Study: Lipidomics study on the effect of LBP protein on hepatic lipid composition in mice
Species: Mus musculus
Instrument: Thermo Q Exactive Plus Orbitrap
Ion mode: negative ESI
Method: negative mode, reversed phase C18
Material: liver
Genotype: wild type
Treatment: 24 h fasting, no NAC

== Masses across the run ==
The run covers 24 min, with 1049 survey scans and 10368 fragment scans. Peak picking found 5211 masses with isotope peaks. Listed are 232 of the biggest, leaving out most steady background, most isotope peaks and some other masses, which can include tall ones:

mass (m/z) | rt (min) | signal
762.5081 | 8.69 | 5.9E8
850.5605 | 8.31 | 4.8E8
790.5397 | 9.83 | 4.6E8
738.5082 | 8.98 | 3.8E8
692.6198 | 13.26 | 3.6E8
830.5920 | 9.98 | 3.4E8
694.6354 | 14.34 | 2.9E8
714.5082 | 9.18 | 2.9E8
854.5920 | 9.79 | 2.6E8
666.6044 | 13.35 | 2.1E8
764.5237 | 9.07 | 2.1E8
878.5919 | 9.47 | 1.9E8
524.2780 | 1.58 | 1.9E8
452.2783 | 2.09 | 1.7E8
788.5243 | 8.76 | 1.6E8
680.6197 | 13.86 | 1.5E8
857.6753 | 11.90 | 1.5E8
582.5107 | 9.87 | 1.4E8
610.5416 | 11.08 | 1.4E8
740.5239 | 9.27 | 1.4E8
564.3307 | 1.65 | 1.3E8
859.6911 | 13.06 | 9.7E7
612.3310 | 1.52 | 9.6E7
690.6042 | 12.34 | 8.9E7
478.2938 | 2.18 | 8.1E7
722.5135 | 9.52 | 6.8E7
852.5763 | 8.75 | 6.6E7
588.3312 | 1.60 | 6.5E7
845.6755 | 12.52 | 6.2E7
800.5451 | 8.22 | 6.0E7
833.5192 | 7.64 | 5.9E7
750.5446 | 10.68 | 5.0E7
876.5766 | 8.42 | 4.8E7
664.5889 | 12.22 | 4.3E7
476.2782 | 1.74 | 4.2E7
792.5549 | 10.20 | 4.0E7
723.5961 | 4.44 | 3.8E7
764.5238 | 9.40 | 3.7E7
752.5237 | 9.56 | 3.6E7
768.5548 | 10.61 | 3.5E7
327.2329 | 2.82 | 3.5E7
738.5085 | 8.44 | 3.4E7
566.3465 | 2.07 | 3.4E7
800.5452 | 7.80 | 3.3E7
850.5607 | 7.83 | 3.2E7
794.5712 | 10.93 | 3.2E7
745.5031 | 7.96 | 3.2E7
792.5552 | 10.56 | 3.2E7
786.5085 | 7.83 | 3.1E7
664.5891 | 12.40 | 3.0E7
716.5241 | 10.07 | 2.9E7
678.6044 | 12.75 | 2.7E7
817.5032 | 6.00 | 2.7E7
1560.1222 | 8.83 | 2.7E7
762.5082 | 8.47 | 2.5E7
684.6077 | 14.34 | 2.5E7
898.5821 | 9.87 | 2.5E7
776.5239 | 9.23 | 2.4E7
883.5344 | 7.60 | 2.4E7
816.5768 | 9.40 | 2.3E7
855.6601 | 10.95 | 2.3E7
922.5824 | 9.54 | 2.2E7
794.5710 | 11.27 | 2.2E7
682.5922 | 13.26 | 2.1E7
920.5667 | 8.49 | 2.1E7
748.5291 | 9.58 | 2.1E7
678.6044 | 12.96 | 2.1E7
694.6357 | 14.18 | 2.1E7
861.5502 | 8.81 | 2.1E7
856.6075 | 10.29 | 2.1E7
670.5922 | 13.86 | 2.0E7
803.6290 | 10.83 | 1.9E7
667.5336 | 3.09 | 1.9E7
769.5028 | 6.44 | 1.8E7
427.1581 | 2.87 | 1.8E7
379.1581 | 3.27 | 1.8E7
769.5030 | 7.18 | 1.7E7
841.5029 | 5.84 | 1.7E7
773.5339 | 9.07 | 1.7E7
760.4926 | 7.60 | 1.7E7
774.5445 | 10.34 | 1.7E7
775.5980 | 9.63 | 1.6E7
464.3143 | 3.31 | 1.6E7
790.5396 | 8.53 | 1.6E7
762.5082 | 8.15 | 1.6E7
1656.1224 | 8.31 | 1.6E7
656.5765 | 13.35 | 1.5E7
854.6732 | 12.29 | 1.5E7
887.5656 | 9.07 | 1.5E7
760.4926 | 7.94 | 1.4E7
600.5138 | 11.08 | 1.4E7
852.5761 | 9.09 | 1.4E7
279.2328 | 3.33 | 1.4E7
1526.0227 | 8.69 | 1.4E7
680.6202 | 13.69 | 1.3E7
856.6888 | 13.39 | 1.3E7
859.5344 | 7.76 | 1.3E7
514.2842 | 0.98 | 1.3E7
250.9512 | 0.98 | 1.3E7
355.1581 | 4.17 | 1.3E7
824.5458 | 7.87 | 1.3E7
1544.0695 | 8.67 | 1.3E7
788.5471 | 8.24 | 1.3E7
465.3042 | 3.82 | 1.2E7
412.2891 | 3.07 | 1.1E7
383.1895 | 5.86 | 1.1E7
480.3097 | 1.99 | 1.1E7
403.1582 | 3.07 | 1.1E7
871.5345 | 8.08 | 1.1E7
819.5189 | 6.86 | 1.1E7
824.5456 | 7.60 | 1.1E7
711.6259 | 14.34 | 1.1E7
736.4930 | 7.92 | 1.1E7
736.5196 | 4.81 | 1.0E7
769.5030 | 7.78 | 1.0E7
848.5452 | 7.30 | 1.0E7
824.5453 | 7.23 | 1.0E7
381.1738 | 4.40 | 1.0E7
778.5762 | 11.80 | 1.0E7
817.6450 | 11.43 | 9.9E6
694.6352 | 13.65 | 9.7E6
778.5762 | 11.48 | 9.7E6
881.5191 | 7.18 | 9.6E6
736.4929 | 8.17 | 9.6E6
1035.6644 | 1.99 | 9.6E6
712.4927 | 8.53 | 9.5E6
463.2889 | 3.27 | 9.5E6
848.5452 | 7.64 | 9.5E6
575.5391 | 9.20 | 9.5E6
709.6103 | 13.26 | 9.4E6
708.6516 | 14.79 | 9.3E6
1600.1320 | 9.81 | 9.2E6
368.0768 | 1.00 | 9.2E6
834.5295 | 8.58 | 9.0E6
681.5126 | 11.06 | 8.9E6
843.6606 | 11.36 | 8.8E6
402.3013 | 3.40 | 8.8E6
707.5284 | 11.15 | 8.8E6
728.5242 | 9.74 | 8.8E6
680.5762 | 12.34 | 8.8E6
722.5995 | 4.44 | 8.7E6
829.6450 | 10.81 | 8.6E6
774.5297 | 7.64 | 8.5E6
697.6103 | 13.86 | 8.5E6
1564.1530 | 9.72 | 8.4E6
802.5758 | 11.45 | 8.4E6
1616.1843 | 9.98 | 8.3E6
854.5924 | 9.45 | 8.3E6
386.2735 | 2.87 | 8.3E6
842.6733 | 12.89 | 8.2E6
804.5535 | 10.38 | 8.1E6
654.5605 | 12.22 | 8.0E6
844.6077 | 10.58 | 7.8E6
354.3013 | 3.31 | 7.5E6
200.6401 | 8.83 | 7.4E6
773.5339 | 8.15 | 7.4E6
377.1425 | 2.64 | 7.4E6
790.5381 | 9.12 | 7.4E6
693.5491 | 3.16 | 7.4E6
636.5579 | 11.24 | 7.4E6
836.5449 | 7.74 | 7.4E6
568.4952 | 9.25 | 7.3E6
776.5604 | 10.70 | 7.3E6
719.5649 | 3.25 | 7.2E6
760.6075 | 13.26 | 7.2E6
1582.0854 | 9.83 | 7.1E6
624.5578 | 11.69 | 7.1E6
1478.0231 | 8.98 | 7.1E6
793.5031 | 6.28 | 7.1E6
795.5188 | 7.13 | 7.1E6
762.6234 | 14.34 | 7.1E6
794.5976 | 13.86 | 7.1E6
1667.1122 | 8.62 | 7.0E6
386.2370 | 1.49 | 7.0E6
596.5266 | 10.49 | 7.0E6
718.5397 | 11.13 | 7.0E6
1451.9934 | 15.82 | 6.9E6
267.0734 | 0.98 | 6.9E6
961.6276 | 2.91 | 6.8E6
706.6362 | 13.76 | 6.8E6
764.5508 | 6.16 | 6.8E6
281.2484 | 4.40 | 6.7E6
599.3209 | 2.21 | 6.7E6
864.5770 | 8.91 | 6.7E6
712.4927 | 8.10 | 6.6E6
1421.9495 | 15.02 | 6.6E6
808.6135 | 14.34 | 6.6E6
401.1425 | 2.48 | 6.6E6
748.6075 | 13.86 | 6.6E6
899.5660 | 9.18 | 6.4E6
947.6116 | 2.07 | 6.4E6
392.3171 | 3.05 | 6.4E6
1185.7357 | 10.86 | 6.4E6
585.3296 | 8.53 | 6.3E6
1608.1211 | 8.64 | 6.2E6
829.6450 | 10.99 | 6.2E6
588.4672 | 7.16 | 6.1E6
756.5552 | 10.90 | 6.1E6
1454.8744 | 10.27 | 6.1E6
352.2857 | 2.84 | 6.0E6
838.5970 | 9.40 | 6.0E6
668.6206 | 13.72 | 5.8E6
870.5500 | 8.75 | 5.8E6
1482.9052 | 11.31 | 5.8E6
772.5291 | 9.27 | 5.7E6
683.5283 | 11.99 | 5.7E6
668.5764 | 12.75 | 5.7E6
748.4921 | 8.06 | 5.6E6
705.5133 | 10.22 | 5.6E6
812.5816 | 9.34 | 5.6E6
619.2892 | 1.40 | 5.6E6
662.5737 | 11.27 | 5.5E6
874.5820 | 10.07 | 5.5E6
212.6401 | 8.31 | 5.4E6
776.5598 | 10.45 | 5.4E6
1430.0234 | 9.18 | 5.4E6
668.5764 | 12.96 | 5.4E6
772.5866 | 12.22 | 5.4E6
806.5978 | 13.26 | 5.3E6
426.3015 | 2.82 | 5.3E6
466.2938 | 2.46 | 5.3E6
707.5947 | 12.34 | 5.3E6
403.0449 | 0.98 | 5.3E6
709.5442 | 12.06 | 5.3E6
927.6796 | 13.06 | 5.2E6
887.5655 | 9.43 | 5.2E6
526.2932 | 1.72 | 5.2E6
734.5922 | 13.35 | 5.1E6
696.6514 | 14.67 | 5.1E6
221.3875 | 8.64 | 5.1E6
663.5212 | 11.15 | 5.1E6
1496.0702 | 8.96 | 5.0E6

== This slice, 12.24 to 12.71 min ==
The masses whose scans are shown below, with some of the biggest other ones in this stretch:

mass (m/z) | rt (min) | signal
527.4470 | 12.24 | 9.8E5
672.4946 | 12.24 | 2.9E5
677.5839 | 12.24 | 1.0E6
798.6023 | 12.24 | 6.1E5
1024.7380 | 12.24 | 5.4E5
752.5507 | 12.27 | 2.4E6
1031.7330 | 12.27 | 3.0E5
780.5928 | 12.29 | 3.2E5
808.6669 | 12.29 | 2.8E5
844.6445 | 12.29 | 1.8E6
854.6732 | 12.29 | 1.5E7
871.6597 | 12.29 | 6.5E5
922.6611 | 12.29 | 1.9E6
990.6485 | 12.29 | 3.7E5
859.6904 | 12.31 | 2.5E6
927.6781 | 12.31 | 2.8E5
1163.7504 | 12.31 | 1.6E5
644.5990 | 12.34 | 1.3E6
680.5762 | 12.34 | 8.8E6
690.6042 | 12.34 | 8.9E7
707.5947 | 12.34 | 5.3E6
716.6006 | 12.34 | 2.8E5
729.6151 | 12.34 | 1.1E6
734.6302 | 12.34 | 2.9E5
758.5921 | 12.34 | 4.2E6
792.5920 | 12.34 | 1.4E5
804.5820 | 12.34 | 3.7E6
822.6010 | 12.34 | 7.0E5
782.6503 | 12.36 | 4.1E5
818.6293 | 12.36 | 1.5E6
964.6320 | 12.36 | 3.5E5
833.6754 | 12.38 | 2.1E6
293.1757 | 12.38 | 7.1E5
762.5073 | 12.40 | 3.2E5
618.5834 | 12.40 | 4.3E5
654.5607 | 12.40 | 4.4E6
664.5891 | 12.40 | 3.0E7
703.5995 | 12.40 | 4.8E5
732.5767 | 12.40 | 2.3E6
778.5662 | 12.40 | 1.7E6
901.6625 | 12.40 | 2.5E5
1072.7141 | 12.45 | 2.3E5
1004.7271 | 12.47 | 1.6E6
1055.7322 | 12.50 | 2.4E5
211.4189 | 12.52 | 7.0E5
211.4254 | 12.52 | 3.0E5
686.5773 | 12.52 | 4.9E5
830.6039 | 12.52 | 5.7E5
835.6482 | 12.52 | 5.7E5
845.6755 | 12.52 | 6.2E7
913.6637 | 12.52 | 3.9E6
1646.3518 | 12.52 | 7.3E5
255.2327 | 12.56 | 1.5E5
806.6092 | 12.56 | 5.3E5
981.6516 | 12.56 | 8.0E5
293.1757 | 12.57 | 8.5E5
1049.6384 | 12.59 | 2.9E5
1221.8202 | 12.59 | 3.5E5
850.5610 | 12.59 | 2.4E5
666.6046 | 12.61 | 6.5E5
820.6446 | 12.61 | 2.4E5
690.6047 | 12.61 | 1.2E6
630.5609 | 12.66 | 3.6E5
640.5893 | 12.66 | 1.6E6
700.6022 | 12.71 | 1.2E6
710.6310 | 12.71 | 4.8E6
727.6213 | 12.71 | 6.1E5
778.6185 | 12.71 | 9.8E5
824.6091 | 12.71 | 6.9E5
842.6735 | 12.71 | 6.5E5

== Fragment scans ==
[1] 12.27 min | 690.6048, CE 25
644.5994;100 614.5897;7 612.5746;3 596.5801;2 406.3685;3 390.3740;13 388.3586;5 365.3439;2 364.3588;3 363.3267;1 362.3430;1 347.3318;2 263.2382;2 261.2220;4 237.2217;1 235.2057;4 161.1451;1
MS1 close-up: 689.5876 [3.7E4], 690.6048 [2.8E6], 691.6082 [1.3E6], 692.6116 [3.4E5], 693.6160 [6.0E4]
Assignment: Ion formula C43H80NO5-; adduct and structure open. Confidence 1.00.
Fragment ions:
- 644.5994 = C42H78NO3-
- 390.3740 = C26H48NO-
- 388.3586 = C26H46NO-

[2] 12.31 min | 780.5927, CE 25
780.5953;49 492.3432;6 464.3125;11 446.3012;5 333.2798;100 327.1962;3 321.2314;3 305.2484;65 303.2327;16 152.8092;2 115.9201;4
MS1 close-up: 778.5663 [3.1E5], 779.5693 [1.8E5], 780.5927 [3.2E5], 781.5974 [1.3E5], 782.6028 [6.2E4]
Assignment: Ion C45H83NO7P-, likely [M-H]- of C45H84NO7P; structure open. Confidence 0.97.
Fragment ions:
- 780.5953 = C45H83NO7P- (precursor)
- 333.2798 = C22H37O2-
- 305.2484 = C20H33O2-
- 303.2327 = C20H31O2-

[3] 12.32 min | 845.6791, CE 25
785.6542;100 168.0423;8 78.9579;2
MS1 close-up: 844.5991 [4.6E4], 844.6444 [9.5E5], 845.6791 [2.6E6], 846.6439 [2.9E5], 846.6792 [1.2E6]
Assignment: Ion C47H94N2O8P-, likely [M+HCOO]- of C46H93N2O6P; structure open. Confidence 0.91.
Fragment ions:
- 785.6542 = C45H90N2O6P-
- 168.0423 = C4H11NO4P-

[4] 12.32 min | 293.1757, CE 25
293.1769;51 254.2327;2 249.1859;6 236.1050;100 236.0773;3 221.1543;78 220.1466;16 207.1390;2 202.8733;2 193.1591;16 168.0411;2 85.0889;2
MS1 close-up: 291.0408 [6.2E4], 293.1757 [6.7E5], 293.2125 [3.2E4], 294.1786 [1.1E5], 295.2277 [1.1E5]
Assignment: Ion formula C17H25O4-; adduct and structure open. Confidence 1.00.
Fragment ions:
- 293.1769 = C17H25O4- (precursor)
- 249.1859 = C16H25O2-
- 236.1050 = C13H16O4-•
- 221.1543 = C14H21O2-
- 220.1466 = C14H20O2-•
- 193.1591 = C13H21O-

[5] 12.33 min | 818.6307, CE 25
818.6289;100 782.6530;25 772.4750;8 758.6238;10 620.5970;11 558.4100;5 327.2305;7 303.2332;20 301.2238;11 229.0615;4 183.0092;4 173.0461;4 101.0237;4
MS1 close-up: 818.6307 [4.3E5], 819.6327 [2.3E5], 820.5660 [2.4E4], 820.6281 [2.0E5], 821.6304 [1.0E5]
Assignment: Ion formula probably C45H89NO9P-. This scan alone may not settle the call.

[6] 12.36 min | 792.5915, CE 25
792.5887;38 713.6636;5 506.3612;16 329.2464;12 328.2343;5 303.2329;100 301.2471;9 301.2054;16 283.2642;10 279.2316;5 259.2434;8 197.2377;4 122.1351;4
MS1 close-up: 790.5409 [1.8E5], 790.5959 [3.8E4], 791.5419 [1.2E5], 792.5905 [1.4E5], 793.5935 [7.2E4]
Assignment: Likely the lipid PC O-38:5 (C46H84NO7P, [M-H]-). Confidence 0.82.
Fragment ions:
- 792.5887 = C46H83NO7P- (precursor)
- 506.3612 = C26H53NO6P-
- 303.2329 = C20H31O2-
- 301.2054 = C19H27NO2-•
- 283.2642 = C18H35O2-
- 259.2434 = C19H31-

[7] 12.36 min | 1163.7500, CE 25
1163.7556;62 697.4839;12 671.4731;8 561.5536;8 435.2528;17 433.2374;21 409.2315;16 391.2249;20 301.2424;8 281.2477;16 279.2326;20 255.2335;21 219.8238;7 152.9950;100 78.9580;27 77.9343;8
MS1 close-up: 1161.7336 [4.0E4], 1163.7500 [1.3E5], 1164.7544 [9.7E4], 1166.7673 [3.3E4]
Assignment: Ion formula probably C61H113O16P2-. Confidence 0.53.
Fragment ions:
- 1163.7556 = C61H113O16P2- (precursor)
- 671.4731 = C37H67O10-
- 435.2528 = C28H35O4-
- 433.2374 = C28H33O4-
- 391.2249 = C19H36O6P-
- 281.2477 = C18H33O2-
- 279.2326 = C18H31O2-
- 255.2335 = C16H31O2-
- 152.9950 = C3H6O5P-
- 78.9580 = O3P-

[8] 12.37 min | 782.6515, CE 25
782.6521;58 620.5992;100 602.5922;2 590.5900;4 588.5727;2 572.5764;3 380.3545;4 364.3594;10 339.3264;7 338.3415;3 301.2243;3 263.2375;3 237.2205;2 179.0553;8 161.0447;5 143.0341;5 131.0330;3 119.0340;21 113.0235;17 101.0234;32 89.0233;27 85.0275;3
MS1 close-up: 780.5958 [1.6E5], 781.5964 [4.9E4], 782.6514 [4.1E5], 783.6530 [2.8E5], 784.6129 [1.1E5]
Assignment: Lipid HexCer 40:1;O2 (C46H89NO8, [M-H]-); chains and positions are not fixed. Confidence 0.97.
Fragment ions:
- 782.6521 = C46H88NO8- (precursor)
- 620.5992 = C40H78NO3-
- 339.3264 = C22H43O2-
- 179.0553 = C6H11O6-
- 161.0447 = C6H9O5-
- 143.0341 = C6H7O4-
- 119.0340 = C4H7O4-
- 113.0235 = C5H5O3-
- 101.0234 = C4H5O3-

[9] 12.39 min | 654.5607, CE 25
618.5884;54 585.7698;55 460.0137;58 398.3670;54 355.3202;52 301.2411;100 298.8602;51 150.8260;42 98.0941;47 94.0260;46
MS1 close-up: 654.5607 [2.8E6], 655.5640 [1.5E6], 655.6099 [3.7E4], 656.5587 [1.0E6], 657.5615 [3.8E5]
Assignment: Ion formula probably C40H77ClNO3-. Another ion of the same compound would help confirm this.

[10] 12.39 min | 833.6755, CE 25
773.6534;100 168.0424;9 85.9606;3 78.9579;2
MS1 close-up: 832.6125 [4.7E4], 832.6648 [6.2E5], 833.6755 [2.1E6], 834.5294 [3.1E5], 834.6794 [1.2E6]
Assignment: Lipid SM 40:0;O2 (C45H93N2O6P, [M+HCOO]-); chains and positions are not fixed. Confidence 0.98.
Fragment ions:
- 773.6534 = C44H90N2O6P-
- 168.0424 = C4H11NO4P-

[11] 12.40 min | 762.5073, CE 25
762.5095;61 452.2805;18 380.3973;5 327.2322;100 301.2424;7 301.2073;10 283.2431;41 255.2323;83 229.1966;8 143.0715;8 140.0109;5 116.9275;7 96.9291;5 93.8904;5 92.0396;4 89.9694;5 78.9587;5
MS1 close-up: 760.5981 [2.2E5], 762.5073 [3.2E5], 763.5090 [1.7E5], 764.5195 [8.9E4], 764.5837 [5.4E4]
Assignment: Lipid: PE 16:0_22:6 (C43H74NO8P, [M-H]-).
Fragment ions:
- 762.5095 = C43H73NO8P- (precursor)
- 452.2805 = C28H38NO4-
- 327.2322 = C22H31O2-
- 283.2431 = C21H31-
- 255.2323 = C16H31O2-
- 229.1966 = C17H25-
- 143.0715 = C7H11O3-
- 140.0109 = C2H7NO4P-
- 78.9587 = O3P-

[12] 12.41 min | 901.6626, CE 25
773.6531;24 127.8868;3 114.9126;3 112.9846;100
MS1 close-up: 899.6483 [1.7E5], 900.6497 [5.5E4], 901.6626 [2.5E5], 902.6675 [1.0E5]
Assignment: Elutes with scan 10, and the two masses fit one molecule, C45H93N2O6P, as [M+HCOO]- there and [M+HCOO+HCOONa]- here. That would make the ion C47H95N2NaO10P-.
Fragment ions:
- 112.9846 = C2H2NaO4-

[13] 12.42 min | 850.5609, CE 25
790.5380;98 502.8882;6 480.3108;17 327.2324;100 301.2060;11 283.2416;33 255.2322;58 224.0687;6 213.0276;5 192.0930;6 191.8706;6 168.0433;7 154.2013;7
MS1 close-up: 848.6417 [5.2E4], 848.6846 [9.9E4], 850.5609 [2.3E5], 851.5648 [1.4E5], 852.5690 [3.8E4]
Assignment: phosphatidylcholine; PC 16:0_22:6; C46H80NO8P; [M+HCOO]-.
Fragment ions:
- 790.5380 = C45H77NO8P-
- 480.3108 = C30H42NO4-
- 327.2324 = C22H31O2-
- 255.2322 = C16H31O2-
- 224.0687 = C7H15NO5P-
- 168.0433 = C4H11NO4P-

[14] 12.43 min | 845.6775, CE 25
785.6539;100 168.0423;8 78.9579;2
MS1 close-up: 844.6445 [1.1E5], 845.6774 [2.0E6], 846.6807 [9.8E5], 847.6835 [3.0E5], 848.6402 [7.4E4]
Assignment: Ion C47H94N2O8P-, likely [M+HCOO]- of C46H93N2O6P; structure open. Confidence 0.91.
Fragment ions:
- 785.6539 = C45H90N2O6P-
- 168.0423 = C4H11NO4P-

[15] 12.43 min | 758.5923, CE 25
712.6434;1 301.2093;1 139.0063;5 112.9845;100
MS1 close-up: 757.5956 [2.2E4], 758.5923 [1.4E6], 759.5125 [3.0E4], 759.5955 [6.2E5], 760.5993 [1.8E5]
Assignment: Comes out with scan 1, and together they fit one molecule, C42H79NO3, as [M+HCOO]- there and [M+HCOO+HCOONa]- here. That would make the ion C44H81NNaO7-.
Fragment ions:
- 112.9845 = C2H2NaO4-

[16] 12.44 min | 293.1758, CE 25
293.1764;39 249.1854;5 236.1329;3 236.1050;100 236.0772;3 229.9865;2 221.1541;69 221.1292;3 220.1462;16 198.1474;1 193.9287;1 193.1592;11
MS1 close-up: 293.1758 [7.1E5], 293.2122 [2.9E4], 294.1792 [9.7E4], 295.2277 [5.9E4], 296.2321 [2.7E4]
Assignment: Ion formula C17H25O4-; adduct and structure open. Confidence 1.00.
Fragment ions:
- 293.1764 = C17H25O4- (precursor)
- 249.1854 = C16H25O2-
- 236.1050 = C13H16O4-•
- 221.1541 = C14H21O2-
- 220.1462 = C14H20O2-•
- 193.1592 = C13H21O-

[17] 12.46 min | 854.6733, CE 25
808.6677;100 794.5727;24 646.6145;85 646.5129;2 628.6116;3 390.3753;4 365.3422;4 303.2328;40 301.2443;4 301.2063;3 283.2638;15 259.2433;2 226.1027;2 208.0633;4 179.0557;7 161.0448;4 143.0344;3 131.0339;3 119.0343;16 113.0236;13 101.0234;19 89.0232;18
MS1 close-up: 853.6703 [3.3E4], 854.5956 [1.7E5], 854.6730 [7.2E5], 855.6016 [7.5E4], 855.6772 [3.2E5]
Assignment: Ion formula C49H92NO10-; adduct and structure open. Confidence 1.00.
Fragment ions:
- 808.6677 = C48H90NO8-
- 646.6145 = C42H80NO3-
- 365.3422 = C24H45O2-
- 303.2328 = C20H31O2-
- 283.2638 = C18H35O2-
- 179.0557 = C6H11O6-
- 119.0343 = C4H7O4-
- 113.0236 = C5H5O3-
- 101.0234 = C4H5O3-

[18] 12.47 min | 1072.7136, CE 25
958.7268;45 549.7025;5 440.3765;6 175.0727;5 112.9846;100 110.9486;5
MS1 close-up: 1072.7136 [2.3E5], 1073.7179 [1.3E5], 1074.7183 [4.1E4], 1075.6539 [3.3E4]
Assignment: Ion formula probably C55H103NNaO17-. Another ion of the same compound would help confirm this. Confidence 0.72.
Fragment ions:
- 112.9846 = C2H2NaO4-

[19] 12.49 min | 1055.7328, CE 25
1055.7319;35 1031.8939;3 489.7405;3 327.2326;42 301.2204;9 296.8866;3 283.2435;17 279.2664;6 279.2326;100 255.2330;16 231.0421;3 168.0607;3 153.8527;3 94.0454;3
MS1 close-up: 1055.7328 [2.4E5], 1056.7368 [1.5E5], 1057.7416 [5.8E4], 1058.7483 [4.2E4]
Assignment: Ion C62H104O11P-, likely [M-H]- of C62H105O11P; structure open. Confidence 0.96. Likely class: Glycerophospholipids.
Fragment ions:
- 1055.7319 = C62H104O11P- (precursor)
- 327.2326 = C22H31O2-
- 283.2435 = C21H31-
- 279.2326 = C18H31O2-
- 255.2330 = C16H31O2-
Chance of each structure for C62H105O11P [M-H]-:
- 0.23 CCC=CCC=CCC=CCC=CCC=CCC=CCCC(=O)OC(COC(=O)CCCCCCCC=CCC=CCCCCC)COP(=O)(O)OCC(CO)OC(=O)CCCCCCCCCCCCCCC
- 0.19 CCC=CCC=CCC=CCC=CCC=CCC=CCCC(=O)OC(COC(=O)CCCCCCCCCCCCCCC)COP(=O)(O)OCC(CO)OC(=O)CCCCCCCC=CCC=CCCCCC
- 0.10 CCC=CCC=CCC=CCC=CCC=CCC=CCCC(=O)OCC(COP(=O)(O)OCC(CO)OC(=O)CCCCCCCCCCCCCCC)OC(=O)CCCCCCCC=CCC=CCCCCC
- 0.48 other

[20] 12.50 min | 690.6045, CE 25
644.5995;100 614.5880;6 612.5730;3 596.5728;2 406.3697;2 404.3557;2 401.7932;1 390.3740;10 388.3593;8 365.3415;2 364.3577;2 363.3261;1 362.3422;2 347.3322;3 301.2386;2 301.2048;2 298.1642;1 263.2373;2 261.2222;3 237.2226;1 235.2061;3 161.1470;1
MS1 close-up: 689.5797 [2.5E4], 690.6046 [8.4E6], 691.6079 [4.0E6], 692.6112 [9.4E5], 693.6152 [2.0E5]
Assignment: Ion formula C43H80NO5-; adduct and structure open. Confidence 1.00.
Fragment ions:
- 644.5995 = C42H78NO3-
- 614.5880 = C41H76NO2-
- 390.3740 = C26H48NO-

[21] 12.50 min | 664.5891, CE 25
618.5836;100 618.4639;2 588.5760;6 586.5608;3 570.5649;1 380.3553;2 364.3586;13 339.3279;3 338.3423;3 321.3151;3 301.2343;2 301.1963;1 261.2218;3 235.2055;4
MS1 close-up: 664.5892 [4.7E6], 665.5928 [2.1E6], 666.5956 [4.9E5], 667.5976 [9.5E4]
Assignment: Elutes with scan 9, and together they fit one molecule, C40H77NO3, as [M+Cl]- there and [M+HCOO]- here. So this ion is probably C41H78NO5-.
Fragment ions:
- 618.5836 = C40H76NO3-
- 364.3586 = C24H46NO-

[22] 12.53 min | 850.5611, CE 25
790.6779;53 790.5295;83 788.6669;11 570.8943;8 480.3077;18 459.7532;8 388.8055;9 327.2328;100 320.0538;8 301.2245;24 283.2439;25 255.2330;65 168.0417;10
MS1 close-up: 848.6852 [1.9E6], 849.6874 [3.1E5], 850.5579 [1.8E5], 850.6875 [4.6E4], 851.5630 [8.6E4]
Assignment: Ion C47H81NO10P-, likely [M+HCOO]- of C46H80NO8P; structure open. Confidence 0.91.
Fragment ions:
- 480.3077 = C23H47NO7P-
- 327.2328 = C22H31O2-
- 320.0538 = C11H15NO8P-
- 255.2330 = C16H31O2-

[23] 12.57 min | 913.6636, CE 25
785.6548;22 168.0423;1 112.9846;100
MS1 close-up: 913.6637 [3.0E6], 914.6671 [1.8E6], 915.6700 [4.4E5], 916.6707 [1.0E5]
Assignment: This mass peaks at the same time as that of scan 3, and together they fit one molecule, C46H93N2O6P, as [M+HCOO]- there and [M+HCOO+HCOONa]- here. That would make the ion C48H95N2NaO10P-.
Fragment ions:
- 785.6548 = C45H90N2O6P-
- 112.9846 = C2H2NaO4-

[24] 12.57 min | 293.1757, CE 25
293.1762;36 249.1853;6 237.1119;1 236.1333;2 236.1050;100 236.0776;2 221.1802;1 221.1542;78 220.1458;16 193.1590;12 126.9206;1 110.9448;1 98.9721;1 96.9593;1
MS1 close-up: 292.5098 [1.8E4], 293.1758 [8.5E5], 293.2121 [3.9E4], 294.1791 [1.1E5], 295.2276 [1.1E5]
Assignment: Ion C17H25O4-, likely [M-H]- of C17H26O4; structure open. Confidence 0.98.
Fragment ions:
- 293.1762 = C17H25O4- (precursor)
- 249.1853 = C16H25O2-
- 236.1050 = C13H16O4-•
- 221.1542 = C14H21O2-
- 220.1458 = C14H20O2-•
- 193.1590 = C13H21O-
Chance of each structure for C17H26O4 [M-H]-:
- 0.36 CC(C)(C)C1=CC(O)(CCC(=O)O)C=C(C(C)(C)C)C1=O
- 0.04 CCOC(=O)C1=CC(O)(C(C)(C)C)C(=O)C(C(C)(C)C)=C1
- 0.04 (3,5-ditert-butyl-4-hydroxyphenyl) 3-hydroxypropanoate, CC(C)(C)c1cc(OC(=O)CCO)cc(C(C)(C)C)c1O
- 0.56 other

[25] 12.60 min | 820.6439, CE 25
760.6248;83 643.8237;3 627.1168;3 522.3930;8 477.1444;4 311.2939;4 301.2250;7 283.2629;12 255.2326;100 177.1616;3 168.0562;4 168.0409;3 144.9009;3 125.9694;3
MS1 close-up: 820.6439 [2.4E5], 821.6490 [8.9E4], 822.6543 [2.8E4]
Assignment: Tentatively the lipid PC O-36:0 (C44H90NO7P, [M+HCOO]-). Confidence 0.62.
Fragment ions:
- 522.3930 = C27H57NO6P-
- 255.2326 = C16H31O2-

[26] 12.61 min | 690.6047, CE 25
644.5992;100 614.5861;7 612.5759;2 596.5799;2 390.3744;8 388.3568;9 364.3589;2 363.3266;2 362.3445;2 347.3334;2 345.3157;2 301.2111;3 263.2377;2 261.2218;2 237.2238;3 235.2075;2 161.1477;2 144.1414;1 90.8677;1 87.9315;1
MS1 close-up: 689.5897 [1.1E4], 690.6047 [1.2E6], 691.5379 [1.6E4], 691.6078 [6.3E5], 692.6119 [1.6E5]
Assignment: Ion formula C43H80NO5-; adduct and structure open. Confidence 1.00.
Fragment ions:
- 644.5992 = C42H78NO3-
- 614.5861 = C41H76NO2-
- 390.3744 = C26H48NO-

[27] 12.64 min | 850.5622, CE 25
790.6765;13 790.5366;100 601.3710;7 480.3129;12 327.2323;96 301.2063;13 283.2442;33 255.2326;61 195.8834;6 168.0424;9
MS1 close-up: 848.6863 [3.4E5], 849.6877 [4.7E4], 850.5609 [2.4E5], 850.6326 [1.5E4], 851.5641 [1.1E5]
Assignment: phosphatidylcholine; PC 16:0_22:6; C46H80NO8P; [M+HCOO]-.
Fragment ions:
- 790.5366 = C45H77NO8P-
- 480.3129 = C30H42NO4-
- 327.2323 = C22H31O2-
- 255.2326 = C16H31O2-
- 168.0424 = C4H11NO4P-

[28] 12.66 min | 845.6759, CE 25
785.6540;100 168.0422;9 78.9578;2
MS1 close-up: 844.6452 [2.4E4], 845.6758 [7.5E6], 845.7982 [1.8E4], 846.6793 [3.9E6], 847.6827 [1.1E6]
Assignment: Ion C47H94N2O8P-, likely [M+HCOO]- of C46H93N2O6P; structure open. Confidence 0.91. Likely class: Sphingolipids.
Fragment ions:
- 785.6540 = C45H90N2O6P-
- 168.0422 = C4H11NO4P-

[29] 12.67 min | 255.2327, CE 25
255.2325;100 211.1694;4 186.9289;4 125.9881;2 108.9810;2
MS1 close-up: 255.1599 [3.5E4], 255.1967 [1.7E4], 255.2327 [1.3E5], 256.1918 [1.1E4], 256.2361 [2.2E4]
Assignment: Ion formula probably C16H31O2-. May be an in-source fragment.

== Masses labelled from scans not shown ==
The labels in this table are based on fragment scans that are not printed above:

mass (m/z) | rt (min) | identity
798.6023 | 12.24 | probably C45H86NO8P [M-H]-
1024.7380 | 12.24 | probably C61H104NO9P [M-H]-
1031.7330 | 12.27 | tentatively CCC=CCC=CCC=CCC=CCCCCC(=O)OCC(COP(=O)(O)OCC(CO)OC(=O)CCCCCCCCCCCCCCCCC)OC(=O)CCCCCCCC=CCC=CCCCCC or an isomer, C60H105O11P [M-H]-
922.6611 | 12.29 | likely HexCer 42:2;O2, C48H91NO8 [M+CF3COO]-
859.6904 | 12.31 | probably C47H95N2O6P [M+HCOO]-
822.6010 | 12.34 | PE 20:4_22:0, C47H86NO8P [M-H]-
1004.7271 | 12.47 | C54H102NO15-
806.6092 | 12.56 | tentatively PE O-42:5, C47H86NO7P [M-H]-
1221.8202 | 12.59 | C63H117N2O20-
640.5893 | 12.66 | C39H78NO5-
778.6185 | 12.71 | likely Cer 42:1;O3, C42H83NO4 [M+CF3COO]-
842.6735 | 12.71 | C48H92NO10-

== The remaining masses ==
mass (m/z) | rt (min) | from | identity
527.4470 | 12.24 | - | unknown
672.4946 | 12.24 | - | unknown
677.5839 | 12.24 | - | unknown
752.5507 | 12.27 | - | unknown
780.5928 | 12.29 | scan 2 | probably C45H84NO7P [M-H]-
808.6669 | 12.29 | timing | probably [M-H]- of the molecule that gives 922.6611 (likely HexCer 42:2;O2)
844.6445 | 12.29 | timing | probably [M+Cl]- of the molecule that gives 922.6611 (likely HexCer 42:2;O2)
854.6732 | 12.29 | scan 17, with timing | probably [M+HCOO]- of the molecule that gives 922.6611 (likely HexCer 42:2;O2)
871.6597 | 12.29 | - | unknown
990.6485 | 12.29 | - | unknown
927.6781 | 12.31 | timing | probably [M+HCOO+HCOONa]- of the molecule that gives 859.6904 (C47H95N2O6P)
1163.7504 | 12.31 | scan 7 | tentatively C61H113O16P2-
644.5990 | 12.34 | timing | probably [M-H]- of the molecule that gives 690.6042 (C42H79NO3)
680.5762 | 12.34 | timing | probably [M+Cl]- of the molecule that gives 690.6042 (C42H79NO3)
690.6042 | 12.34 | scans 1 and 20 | C43H80NO5-, which with 644.5990, 680.5762, 707.5947 and 758.5921 fits [M+HCOO]- of C42H79NO3
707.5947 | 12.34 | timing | probably [M+NO3]- of the molecule that gives 690.6042 (C42H79NO3)
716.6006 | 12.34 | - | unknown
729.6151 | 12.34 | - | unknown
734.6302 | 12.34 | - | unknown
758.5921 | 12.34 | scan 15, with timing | probably [M+HCOO+HCOONa]- of the molecule that gives 690.6042 (C42H79NO3)
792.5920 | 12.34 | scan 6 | likely PC O-38:5, C46H84NO7P [M-H]-
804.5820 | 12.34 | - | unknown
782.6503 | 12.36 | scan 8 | HexCer 40:1;O2, C46H89NO8 [M-H]-
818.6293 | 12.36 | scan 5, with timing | tentatively C45H89NO9P-, though it may just be [M+Cl]- of the molecule that gives 782.6503 (HexCer 40:1;O2)
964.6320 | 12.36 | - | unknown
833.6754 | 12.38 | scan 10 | SM 40:0;O2, C45H93N2O6P [M+HCOO]-
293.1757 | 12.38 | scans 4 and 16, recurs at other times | C17H25O4- (perhaps background, or a peak's tail)
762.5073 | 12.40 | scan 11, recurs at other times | PE 16:0_22:6, C43H74NO8P [M-H]- (perhaps background, or a peak's tail)
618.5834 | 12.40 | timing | probably [M-H]- of the molecule that gives 664.5891 (C40H77NO3)
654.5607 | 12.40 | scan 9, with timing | probably [M+Cl]- of the molecule that gives 664.5891 (C40H77NO3)
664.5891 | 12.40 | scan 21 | C41H78NO5-, which with 618.5834, 654.5607 and 732.5767 fits [M+HCOO]- of C40H77NO3
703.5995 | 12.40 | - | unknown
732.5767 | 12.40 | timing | probably [M+HCOO+HCOONa]- of the molecule that gives 664.5891 (C40H77NO3)
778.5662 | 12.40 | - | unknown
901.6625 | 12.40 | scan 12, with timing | probably [M+HCOO+HCOONa]- of the molecule that gives 833.6754 (SM 40:0;O2)
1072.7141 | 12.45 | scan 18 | tentatively C55H103NNaO17-
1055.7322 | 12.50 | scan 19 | probably C62H105O11P [M-H]-
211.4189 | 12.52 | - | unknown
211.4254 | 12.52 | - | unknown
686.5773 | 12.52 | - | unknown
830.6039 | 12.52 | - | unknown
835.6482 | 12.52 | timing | probably [M+Cl]- of the molecule that gives 845.6755 (C46H93N2O6P)
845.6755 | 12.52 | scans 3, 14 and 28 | probably C46H93N2O6P [M+HCOO]-
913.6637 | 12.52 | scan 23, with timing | probably [M+HCOO+HCOONa]- of the molecule that gives 845.6755 (C46H93N2O6P)
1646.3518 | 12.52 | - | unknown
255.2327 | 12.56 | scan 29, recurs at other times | tentatively C16H31O2- (perhaps background, or a peak's tail)
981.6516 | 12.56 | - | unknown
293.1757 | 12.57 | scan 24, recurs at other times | probably C17H26O4 [M-H]- (perhaps background, or a peak's tail)
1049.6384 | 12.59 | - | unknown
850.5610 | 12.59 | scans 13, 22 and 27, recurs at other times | PC 16:0_22:6, C46H80NO8P [M+HCOO]- (perhaps background, or a peak's tail)
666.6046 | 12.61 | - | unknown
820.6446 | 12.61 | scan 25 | tentatively PC O-36:0, C44H90NO7P [M+HCOO]-
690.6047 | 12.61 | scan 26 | C43H80NO5-
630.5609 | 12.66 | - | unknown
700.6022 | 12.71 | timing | probably [M+Cl]- of the molecule that gives 778.6185 (likely Cer 42:1;O3)
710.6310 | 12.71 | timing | probably [M+HCOO]- of the molecule that gives 778.6185 (likely Cer 42:1;O3)
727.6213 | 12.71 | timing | probably [M+NO3]- of the molecule that gives 778.6185 (likely Cer 42:1;O3)
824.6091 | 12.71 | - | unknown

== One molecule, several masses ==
- At 12.29 min, 4 masses probably come from one molecule, likely HexCer 42:2;O2 (C48H91NO8): 922.6611 [M+CF3COO]-, 808.6669 [M-H]-, 854.6732 [M+HCOO]- and 844.6445 [M+Cl]-.
- At 12.31 min, 2 masses probably come from one molecule, C47H95N2O6P: 859.6904 [M+HCOO]- and 927.6781 [M+HCOO+HCOONa]-.
- At 12.34 min, 5 masses probably come from one molecule, C42H79NO3: 690.6042 [M+HCOO]-, 644.5990 [M-H]-, 680.5762 [M+Cl]-, 707.5947 [M+NO3]- and 758.5921 [M+HCOO+HCOONa]-.
- At 12.38 min, 2 masses probably come from one molecule, SM 40:0;O2 (C45H93N2O6P): 833.6754 [M+HCOO]- and 901.6625 [M+HCOO+HCOONa]-.
- At 12.40 min, 4 masses probably come from one molecule, C40H77NO3: 664.5891 [M+HCOO]-, 618.5834 [M-H]-, 654.5607 [M+Cl]- and 732.5767 [M+HCOO+HCOONa]-.
- At 12.52 min, 3 masses probably come from one molecule, C46H93N2O6P: 845.6755 [M+HCOO]-, 835.6482 [M+Cl]- and 913.6637 [M+HCOO+HCOONa]-.
- At 12.71 min, 4 masses probably come from one molecule, likely Cer 42:1;O3 (C42H83NO4): 778.6185 [M+CF3COO]-, 710.6310 [M+HCOO]-, 700.6022 [M+Cl]- and 727.6213 [M+NO3]-.